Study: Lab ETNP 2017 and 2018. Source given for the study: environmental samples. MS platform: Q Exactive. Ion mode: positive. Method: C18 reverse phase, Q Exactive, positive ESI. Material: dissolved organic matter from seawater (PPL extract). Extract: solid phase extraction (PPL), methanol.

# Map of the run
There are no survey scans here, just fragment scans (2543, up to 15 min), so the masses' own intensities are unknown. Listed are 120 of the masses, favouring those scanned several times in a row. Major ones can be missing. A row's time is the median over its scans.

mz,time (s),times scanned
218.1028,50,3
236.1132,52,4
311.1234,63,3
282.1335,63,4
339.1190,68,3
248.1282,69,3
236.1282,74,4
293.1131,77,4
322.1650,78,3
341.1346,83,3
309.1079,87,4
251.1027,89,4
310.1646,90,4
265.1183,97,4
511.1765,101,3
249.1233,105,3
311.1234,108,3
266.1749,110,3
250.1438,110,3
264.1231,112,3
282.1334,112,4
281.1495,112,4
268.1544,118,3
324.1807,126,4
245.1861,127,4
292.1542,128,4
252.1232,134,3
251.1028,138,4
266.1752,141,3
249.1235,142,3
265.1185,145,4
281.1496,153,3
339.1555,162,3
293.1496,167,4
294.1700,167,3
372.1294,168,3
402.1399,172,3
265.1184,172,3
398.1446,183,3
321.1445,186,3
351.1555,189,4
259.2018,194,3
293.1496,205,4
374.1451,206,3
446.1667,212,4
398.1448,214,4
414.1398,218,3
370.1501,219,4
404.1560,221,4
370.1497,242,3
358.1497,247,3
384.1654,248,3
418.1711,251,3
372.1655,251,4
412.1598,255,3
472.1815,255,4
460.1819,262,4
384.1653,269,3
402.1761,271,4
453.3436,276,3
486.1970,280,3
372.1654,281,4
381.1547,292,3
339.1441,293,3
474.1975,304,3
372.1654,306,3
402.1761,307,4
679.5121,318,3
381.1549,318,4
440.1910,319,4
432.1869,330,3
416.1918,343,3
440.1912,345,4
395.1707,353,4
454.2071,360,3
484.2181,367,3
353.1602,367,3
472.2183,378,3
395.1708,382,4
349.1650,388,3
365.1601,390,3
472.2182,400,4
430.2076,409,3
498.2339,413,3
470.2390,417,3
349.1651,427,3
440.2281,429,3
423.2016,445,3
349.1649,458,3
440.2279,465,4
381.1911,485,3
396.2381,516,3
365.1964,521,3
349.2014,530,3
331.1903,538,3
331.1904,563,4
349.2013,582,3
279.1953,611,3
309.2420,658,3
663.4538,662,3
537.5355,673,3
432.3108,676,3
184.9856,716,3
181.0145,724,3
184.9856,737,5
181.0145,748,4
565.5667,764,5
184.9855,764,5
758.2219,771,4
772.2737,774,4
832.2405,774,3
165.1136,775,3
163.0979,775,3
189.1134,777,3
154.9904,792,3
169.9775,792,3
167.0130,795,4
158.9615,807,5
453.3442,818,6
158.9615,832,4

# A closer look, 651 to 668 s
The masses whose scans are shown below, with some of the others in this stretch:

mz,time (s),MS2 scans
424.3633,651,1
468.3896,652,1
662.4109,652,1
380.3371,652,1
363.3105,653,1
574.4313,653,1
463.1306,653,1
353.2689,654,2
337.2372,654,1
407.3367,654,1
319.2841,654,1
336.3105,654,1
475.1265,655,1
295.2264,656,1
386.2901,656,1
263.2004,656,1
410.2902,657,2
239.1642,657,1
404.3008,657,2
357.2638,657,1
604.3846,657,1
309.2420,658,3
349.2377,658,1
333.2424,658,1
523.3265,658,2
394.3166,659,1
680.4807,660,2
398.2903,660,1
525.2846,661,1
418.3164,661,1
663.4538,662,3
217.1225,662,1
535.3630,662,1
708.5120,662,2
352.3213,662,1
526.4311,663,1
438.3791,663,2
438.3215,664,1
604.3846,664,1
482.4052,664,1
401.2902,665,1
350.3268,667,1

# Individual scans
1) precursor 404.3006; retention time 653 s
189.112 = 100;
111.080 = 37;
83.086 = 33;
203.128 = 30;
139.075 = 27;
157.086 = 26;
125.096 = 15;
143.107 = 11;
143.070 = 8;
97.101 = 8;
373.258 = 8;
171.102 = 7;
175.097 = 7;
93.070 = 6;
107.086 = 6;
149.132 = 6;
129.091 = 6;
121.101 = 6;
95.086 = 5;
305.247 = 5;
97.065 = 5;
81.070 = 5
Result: Likely formula C21H38O6 ([M+NH4]+, ion C21H42NO6+).
Peak assignments:
81.070 C6H9+
83.086 C6H11+
93.070 C7H9+
95.086 C7H11+
97.065 C6H9O+
97.101 C7H13+
107.086 C8H11+
111.080 C7H11O+
121.101 C9H13+
125.096 C8H13O+
129.091 C7H13O2+
139.075 C8H11O2+
143.070 C7H11O3+
143.107 C8H15O2+
149.132 C11H17+
157.086 C8H13O3+
171.102 C9H15O3+
175.097 C8H15O4+
189.112 C9H17O4+
203.128 C10H19O4+
305.247 C20H33O2+
373.258 C20H37O6+

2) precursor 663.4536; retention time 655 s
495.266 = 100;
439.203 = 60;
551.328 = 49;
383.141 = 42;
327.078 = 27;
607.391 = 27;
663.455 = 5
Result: Neutral losses: C4H8 to 607.391. Ranked ion formulas (unconfirmed): C42H64O4P+ 0.71. If right, neutral C42H63O4P, [M+H]+. If C42H64O4P+: assigned product ions: 607.391 C38H56O4P+, 551.328 C34H48O4P+, 495.266 C30H40O4P+, 439.203 C26H32O4P+, 383.141 C22H24O4P+, 327.078 C18H16O4P+. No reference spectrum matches.

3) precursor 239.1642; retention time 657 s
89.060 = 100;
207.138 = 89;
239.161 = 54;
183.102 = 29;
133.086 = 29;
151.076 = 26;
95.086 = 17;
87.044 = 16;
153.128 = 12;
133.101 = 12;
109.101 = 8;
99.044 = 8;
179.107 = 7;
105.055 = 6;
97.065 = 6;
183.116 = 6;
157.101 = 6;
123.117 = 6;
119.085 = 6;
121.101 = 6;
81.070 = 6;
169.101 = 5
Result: Neutral losses: CH4O to 207.138, C4H8 to 183.102. Ranked ion formulas (unconfirmed): C14H23O3+ 0.87. If C14H23O3+: assigned product ions: 207.138 C13H19O2+, 183.102 C10H15O3+, 179.107 C11H15O2+, 169.101 C13H13+, 157.101 C12H13+, 153.128 C10H17O+, 151.076 C9H11O2+, 133.101 C10H13+, 123.117 C9H15+, 121.101 C9H13+, 119.085 C9H11+, 109.101 C8H13+, 105.055 C4H9O3+, 99.044 C5H7O2+, 97.065 C6H9O+, 95.086 C7H11+, 87.044 C4H7O2+, 81.070 C6H9+. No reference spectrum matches.

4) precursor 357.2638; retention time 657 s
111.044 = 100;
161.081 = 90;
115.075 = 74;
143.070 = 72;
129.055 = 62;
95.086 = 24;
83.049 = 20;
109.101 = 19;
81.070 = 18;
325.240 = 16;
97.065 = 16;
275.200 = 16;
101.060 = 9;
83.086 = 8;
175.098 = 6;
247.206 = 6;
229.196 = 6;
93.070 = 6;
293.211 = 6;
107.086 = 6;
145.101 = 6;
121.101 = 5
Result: Likely formula C20H36O5 ([M+H]+, ion C20H37O5+).
Peak assignments:
81.070 C6H9+
83.049 C5H7O+
83.086 C6H11+
93.070 C7H9+
95.086 C7H11+
97.065 C6H9O+
101.060 C5H9O2+
107.086 C8H11+
109.101 C8H13+
111.044 C6H7O2+
115.075 C6H11O2+
121.101 C9H13+
129.055 C6H9O3+
143.070 C7H11O3+
145.101 C11H13+
161.081 C7H13O4+
229.196 C17H25+
247.206 C17H27O+
275.200 C18H27O2+
293.211 C18H29O3+

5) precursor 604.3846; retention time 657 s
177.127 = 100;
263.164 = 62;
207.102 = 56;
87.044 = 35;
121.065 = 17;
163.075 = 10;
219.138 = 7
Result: [M+NH4]+ of C34H50O8, probably Cc1cc(CCC(=O)OCCOCCOCCOC(=O)CCc2cc(C)c(O)c(C(C)(C)C)c2)cc(C(C)(C)C)c1O. Likely class: Benzene and substituted derivatives.
Peak assignments:
87.044 C4H7O2+
121.065 C8H9O+
163.075 C10H11O2+
177.127 C12H17O+ (piece *Cc1cc(C)c(O)c(C(C)(C)C)c1)
207.102 C12H15O3+
219.138 C14H19O2+ (piece *C(=O)CCc1cc(C)c(O)c(C(C)(C)C)c1)
263.164 C16H23O3+ (piece *CCOC(=O)CCc1cc(C)c(O)c(C(C)(C)C)c1)
Candidates for C34H50O8 [M+NH4]+, with the chance of each:
Cc1cc(CCC(=O)OCCOCCOCCOC(=O)CCc2cc(C)c(O)c(C(C)(C)C)c2)cc(C(C)(C)C)c1O, p=0.85
other, p=0.15

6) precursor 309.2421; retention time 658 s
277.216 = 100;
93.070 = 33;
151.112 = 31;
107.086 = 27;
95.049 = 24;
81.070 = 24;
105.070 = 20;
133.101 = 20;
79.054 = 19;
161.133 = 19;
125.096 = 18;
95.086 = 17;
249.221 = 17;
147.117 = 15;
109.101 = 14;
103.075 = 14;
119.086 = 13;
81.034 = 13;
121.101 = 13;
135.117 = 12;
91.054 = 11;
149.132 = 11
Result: Probably FA 18:3;O methyl ester, C19H32O3, as [M+H]+.
Peak assignments:
79.054 C6H7+
81.034 C5H5O+
81.070 C6H9+
91.054 C7H7+
93.070 C7H9+
95.049 C6H7O+
95.086 C7H11+
103.075 C5H11O2+
105.070 C8H9+
107.086 C8H11+
109.101 C8H13+
119.086 C9H11+
121.101 C9H13+
125.096 C8H13O+
133.101 C10H13+
135.117 C10H15+
147.117 C11H15+
149.132 C11H17+
151.112 C10H15O+
161.133 C12H17+
249.221 C17H29O+
277.216 C18H29O2+

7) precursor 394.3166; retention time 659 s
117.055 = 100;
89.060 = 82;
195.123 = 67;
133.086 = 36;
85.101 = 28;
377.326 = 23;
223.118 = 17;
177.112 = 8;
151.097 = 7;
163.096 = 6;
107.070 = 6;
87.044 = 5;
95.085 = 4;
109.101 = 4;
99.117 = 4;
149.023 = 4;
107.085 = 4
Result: Likely formula C20H40O6 ([M+NH4]+, ion C20H44NO6+).
Peak assignments:
85.101 C6H13+
87.044 C4H7O2+
89.060 C4H9O2+
107.070 C4H11O3+
117.055 C5H9O3+
133.086 C6H13O3+
151.097 C6H15O4+
163.096 C7H15O4+
177.112 C8H17O4+
195.123 C8H19O5+
223.118 C9H19O6+
Candidates for C20H40O6 [M+NH4]+, with the chance of each:
CCCCCCCCCCCOCCOCCOCCOCC(=O)OC (in silico), p=0.12
other, p=0.88

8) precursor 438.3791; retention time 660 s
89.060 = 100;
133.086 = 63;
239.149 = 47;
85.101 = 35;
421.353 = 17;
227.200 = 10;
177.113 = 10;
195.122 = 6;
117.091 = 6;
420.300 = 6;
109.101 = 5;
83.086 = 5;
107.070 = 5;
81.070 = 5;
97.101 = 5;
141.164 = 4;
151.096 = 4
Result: Likely formula C23H48O6 ([M+NH4]+, ion C23H52NO6+).
Peak assignments:
81.070 C6H9+
83.086 C6H11+
85.101 C6H13+
97.101 C7H13+
107.070 C4H11O3+
109.101 C8H13+
117.091 C6H13O2+
141.164 C10H21+
151.096 C6H15O4+
195.122 C8H19O5+
227.200 C14H27O2+
239.149 C10H23O6+
421.353 C23H49O6+

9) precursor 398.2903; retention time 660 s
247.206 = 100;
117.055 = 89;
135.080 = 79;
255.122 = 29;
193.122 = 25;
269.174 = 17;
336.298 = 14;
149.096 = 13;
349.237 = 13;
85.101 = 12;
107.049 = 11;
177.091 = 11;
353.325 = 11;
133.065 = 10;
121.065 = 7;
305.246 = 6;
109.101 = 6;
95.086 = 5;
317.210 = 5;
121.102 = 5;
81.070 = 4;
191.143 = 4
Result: Likely formula C22H36O5 ([M+NH4]+, ion C22H40NO5+).
Peak assignments:
81.070 C6H9+
85.101 C6H13+
95.086 C7H11+
107.049 C7H7O+
109.101 C8H13+
117.055 C5H9O3+
121.065 C8H9O+
121.102 C9H13+
133.065 C9H9O+
135.080 C9H11O+
149.096 C10H13O+
177.091 C11H13O2+
191.143 C13H19O+
193.122 C12H17O2+
247.206 C17H27O+
255.122 C13H19O5+
269.174 C15H25O4+
317.210 C20H29O3+
349.237 C21H33O4+

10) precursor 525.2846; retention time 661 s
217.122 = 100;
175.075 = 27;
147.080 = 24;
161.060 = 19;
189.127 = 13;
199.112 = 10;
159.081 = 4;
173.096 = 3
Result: Ranked ion formulas (unconfirmed): C31H41O7+ 0.85. If C31H41O7+: assigned product ions: 217.122 C14H17O2+, 199.112 C14H15O+, 189.127 C13H17O+, 175.075 C11H11O2+, 161.060 C10H9O2+, 147.080 C10H11O+. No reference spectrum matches.

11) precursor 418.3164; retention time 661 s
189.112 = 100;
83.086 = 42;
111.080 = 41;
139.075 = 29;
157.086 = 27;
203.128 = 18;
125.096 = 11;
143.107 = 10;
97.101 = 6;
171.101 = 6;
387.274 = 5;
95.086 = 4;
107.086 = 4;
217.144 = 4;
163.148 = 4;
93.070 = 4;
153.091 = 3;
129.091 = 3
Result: Likely formula C22H40O6 ([M+NH4]+, ion C22H44NO6+).
Peak assignments:
83.086 C6H11+
95.086 C7H11+
97.101 C7H13+
107.086 C8H11+
111.080 C7H11O+
125.096 C8H13O+
139.075 C8H11O2+
143.107 C8H15O2+
157.086 C8H13O3+
171.101 C9H15O3+
189.112 C9H17O4+
203.128 C10H19O4+
217.144 C11H21O4+
387.274 C21H39O6+

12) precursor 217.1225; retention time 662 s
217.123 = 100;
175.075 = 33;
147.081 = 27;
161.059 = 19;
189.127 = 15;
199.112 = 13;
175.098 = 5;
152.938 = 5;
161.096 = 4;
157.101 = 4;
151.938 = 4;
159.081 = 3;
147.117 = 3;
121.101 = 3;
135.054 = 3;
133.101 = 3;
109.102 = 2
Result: The ion is C14H17O2+.
Peak assignments:
109.102 C8H13+
121.101 C9H13+
133.101 C10H13+
147.081 C10H11O+
147.117 C11H15+
157.101 C12H13+
159.081 C11H11O+
161.059 C10H9O2+
161.096 C11H13O+
175.075 C11H11O2+
189.127 C13H17O+
199.112 C14H15O+
217.123 precursor

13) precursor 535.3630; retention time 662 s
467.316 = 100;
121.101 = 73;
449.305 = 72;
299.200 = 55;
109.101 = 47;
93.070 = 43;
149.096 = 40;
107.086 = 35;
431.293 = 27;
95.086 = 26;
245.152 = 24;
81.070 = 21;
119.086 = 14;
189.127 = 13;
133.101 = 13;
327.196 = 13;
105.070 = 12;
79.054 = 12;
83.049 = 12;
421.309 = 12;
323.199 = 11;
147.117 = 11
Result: Likely formula C31H50O7 ([M+H]+, ion C31H51O7+).
Peak assignments:
79.054 C6H7+
81.070 C6H9+
83.049 C5H7O+
93.070 C7H9+
95.086 C7H11+
105.070 C8H9+
107.086 C8H11+
109.101 C8H13+
119.086 C9H11+
121.101 C9H13+
133.101 C10H13+
147.117 C11H15+
149.096 C10H13O+
189.127 C13H17O+
299.200 C20H27O2+
421.309 C29H41O2+
449.305 C30H41O3+
467.316 C30H43O4+

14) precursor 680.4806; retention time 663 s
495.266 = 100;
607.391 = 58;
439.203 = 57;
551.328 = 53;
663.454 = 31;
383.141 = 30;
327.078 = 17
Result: [M+NH4]+ of C42H63O4P, probably Tris(2,4-di-tert-butylphenyl)phosphate, CC(C)(C)c1ccc(OP(=O)(Oc2ccc(C(C)(C)C)cc2C(C)(C)C)Oc2ccc(C(C)(C)C)cc2C(C)(C)C)c(C(C)(C)C)c1. Likely class: Organic phosphoric acids and derivatives.
Peak assignments:
327.078 C18H16O4P+
383.141 C22H24O4P+
439.203 C26H32O4P+
495.266 C30H40O4P+
551.328 C34H48O4P+
607.391 C38H56O4P+
663.454 C42H64O4P+
Candidates for C42H63O4P [M+NH4]+, with the chance of each:
Tris(2,4-di-tert-butylphenyl)phosphate, CC(C)(C)c1ccc(OP(=O)(Oc2ccc(C(C)(C)C)cc2C(C)(C)C)Oc2ccc(C(C)(C)C)cc2C(C)(C)C)c(C(C)(C)C)c1, p=0.84
other, p=0.16

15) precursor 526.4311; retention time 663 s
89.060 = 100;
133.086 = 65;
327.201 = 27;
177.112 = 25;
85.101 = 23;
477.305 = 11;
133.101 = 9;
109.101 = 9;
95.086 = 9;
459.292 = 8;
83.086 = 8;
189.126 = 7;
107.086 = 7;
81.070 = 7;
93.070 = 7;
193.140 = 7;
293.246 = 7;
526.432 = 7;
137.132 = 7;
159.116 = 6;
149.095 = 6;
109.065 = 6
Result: Likely formula C27H56O8 ([M+NH4]+, ion C27H60NO8+).
Peak assignments:
81.070 C6H9+
83.086 C6H11+
85.101 C6H13+
93.070 C7H9+
95.086 C7H11+
107.086 C8H11+
109.065 C7H9O+
109.101 C8H13+
133.101 C10H13+
137.132 C10H17+
149.095 C10H13O+
159.116 C12H15+
327.201 C14H31O8+
526.432 precursor
Candidates for C27H56O8 [M+NH4]+, with the chance of each:
CCCCCCCCCCCCCOCCOCCOCCOCCOCCOCCOCCO, p=0.19
CCCCCCCCCCCC(C)OCCOCCOCCOCCOCCOCCOCCO (in silico), p=0.10
other, p=0.71

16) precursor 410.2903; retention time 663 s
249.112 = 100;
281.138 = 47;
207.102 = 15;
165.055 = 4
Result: Tentative composition C23H40NO5+. This ion alone may not settle the call. Some main peaks are unassigned, so the spectrum may be mixed.

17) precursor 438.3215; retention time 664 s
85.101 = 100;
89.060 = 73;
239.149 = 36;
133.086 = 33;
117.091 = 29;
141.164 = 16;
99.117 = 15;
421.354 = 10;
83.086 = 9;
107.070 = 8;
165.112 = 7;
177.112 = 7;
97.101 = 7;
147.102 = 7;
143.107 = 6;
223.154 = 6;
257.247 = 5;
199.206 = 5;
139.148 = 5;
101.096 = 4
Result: Tentative composition C25H44NO5+. This scan alone may not settle the call.
Peak assignments:
83.086 C6H11+
85.101 C6H13+
97.101 C7H13+
99.117 C7H15+
101.096 C6H13O+
107.070 C4H11O3+
117.091 C6H13O2+
139.148 C10H19+
141.164 C10H21+
143.107 C8H15O2+
147.102 C7H15O3+
165.112 C7H17O4+
199.206 C13H27O+
223.154 C10H23O5+
257.247 C16H33O2+

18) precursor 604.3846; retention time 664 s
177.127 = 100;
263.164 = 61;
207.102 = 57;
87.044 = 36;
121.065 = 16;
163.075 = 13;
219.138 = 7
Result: [M+NH4]+ of C34H50O8, probably Cc1cc(CCC(=O)OCCOCCOCCOC(=O)CCc2cc(C)c(O)c(C(C)(C)C)c2)cc(C(C)(C)C)c1O.
Peak assignments:
87.044 C4H7O2+
121.065 C8H9O+
163.075 C10H11O2+
177.127 C12H17O+ (piece *Cc1cc(C)c(O)c(C(C)(C)C)c1)
207.102 C12H15O3+
219.138 C14H19O2+ (piece *C(=O)CCc1cc(C)c(O)c(C(C)(C)C)c1)
263.164 C16H23O3+ (piece *CCOC(=O)CCc1cc(C)c(O)c(C(C)(C)C)c1)
Candidates for C34H50O8 [M+NH4]+, with the chance of each:
Cc1cc(CCC(=O)OCCOCCOCCOC(=O)CCc2cc(C)c(O)c(C(C)(C)C)c2)cc(C(C)(C)C)c1O, p=0.85
other, p=0.15

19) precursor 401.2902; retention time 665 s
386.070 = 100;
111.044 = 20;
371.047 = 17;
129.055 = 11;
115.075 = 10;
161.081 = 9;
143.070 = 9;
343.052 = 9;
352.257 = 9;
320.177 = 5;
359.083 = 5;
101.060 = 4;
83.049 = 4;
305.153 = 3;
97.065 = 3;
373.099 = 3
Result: The ion is C22H41O6+. This scan alone may not settle the call.

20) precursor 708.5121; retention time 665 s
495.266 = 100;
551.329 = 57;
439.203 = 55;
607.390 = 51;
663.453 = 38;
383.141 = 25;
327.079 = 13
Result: Neutral losses: C2H7N to 663.453. Ranked ion formulas (unconfirmed): C44H71NO4P+ 0.17. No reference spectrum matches.

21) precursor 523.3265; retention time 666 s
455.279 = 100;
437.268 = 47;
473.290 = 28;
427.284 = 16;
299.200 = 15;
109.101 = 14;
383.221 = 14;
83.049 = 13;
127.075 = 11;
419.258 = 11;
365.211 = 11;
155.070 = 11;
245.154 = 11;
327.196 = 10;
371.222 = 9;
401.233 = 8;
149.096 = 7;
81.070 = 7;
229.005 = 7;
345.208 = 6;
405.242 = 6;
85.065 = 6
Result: Likely formula C29H46O8 ([M+H]+, ion C29H47O8+).
Peak assignments:
81.070 C6H9+
83.049 C5H7O+
85.065 C5H9O+
109.101 C8H13+
127.075 C7H11O2+
149.096 C10H13O+
155.070 C8H11O3+
245.154 C16H21O2+
299.200 C20H27O2+
405.242 C27H33O3+
419.258 C28H35O3+
427.284 C27H39O4+
437.268 C28H37O4+
455.279 C28H39O5+
473.290 C28H41O6+

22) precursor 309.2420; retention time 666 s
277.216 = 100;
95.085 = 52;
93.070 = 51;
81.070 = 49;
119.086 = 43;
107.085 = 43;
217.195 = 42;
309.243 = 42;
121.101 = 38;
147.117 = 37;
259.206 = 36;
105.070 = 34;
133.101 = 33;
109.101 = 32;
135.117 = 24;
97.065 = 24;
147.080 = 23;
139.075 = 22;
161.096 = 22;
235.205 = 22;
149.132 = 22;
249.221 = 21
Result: The ion is C19H33O3+.
Peak assignments:
81.070 C6H9+
93.070 C7H9+
95.085 C7H11+
97.065 C6H9O+
105.070 C8H9+
107.085 C8H11+
109.101 C8H13+
119.086 C9H11+
121.101 C9H13+
133.101 C10H13+
135.117 C10H15+
139.075 C8H11O2+
147.080 C10H11O+
147.117 C11H15+
149.132 C11H17+
161.096 C11H13O+
217.195 C16H25+
235.205 C16H27O+
249.221 C17H29O+
259.206 C18H27O+
277.216 C18H29O2+
309.243 precursor

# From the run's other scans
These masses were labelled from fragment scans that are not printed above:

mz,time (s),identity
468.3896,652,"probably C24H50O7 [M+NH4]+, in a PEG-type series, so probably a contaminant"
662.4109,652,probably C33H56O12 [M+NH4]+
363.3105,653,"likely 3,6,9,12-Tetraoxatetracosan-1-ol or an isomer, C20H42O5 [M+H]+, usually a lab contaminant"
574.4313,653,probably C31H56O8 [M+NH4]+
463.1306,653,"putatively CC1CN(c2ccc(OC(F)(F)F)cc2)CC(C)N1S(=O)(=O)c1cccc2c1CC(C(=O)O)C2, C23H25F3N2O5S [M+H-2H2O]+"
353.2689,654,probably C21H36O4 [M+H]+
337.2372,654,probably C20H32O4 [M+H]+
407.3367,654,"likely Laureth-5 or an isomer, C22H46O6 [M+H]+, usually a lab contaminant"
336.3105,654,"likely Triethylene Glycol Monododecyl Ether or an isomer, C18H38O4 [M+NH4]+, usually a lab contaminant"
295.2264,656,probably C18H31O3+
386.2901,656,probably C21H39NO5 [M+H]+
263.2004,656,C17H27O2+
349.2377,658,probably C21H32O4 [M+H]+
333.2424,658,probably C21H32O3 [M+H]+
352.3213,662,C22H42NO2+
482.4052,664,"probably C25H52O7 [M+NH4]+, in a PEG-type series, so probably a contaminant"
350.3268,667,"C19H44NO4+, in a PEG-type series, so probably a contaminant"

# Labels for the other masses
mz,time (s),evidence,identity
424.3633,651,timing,"probably [M+NH4]+ of the molecule that gives 407.3367 (likely Laureth-5 or an isomer), usually a lab contaminant"
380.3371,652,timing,"probably [M+NH4]+ of the molecule that gives 363.3105 (likely 3,6,9,12-Tetraoxatetracosan-1-ol or an isomer), usually a lab contaminant"
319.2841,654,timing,"probably [M+H]+ of the molecule that gives 336.3105 (likely Triethylene Glycol Monododecyl Ether or an isomer), usually a lab contaminant"
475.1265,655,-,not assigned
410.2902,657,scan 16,tentatively C23H40NO5+ (the spectrum may be mixed)
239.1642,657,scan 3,not assigned
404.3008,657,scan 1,probably C21H38O6 [M+NH4]+
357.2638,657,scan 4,probably C20H36O5 [M+H]+
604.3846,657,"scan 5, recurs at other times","likely Cc1cc(CCC(=O)OCCOCCOCCOC(=O)CCc2cc(C)c(O)c(C(C)(C)C)c2)cc(C(C)(C)C)c1O, C34H50O8 [M+NH4]+, usually a lab contaminant (perhaps background, or a peak's tail)"
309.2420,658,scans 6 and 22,"likely FA 18:3;O methyl ester, C19H32O3 [M+H]+"
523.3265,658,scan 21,probably C29H46O8 [M+H]+
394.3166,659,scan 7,probably C20H40O6 [M+NH4]+
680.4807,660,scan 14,"likely Tris(2,4-di-tert-butylphenyl)phosphate, C42H63O4P [M+NH4]+, usually a lab contaminant"
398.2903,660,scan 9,probably C22H36O5 [M+NH4]+
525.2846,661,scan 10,not assigned
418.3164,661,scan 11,probably C22H40O6 [M+NH4]+
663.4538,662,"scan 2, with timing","probably [M+H]+ of the molecule that gives 680.4807 (likely Tris(2,4-di-tert-butylphenyl)phosphate), usually a lab contaminant"
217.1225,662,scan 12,C14H17O2+
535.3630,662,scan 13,probably C31H50O7 [M+H]+
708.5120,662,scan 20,not assigned
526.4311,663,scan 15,"probably C27H56O8 [M+NH4]+, in a PEG-type series, so probably a contaminant"
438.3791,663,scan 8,"probably C23H48O6 [M+NH4]+, in a PEG-type series, so probably a contaminant"
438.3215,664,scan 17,tentatively C25H44NO5+
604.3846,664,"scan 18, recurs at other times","likely Cc1cc(CCC(=O)OCCOCCOCCOC(=O)CCc2cc(C)c(O)c(C(C)(C)C)c2)cc(C(C)(C)C)c1O, C34H50O8 [M+NH4]+, usually a lab contaminant (perhaps background, or a peak's tail)"
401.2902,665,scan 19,probably C22H41O6+

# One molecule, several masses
- At 653 s, 2 masses probably come from one molecule, likely 3,6,9,12-Tetraoxatetracosan-1-ol or an isomer (C20H42O5), usually a lab contaminant: 363.3105 [M+H]+ and 380.3371 [M+NH4]+.
- At 654 s, 2 masses probably come from one molecule, likely Laureth-5 or an isomer (C22H46O6), usually a lab contaminant: 407.3367 [M+H]+ and 424.3633 [M+NH4]+.
- At 654 s, 2 masses probably come from one molecule, likely Triethylene Glycol Monododecyl Ether or an isomer (C18H38O4), usually a lab contaminant: 336.3105 [M+NH4]+ and 319.2841 [M+H]+.
- At 660 s, 2 masses probably come from one molecule, likely Tris(2,4-di-tert-butylphenyl)phosphate (C42H63O4P), usually a lab contaminant: 680.4807 [M+NH4]+ and 663.4538 [M+H]+.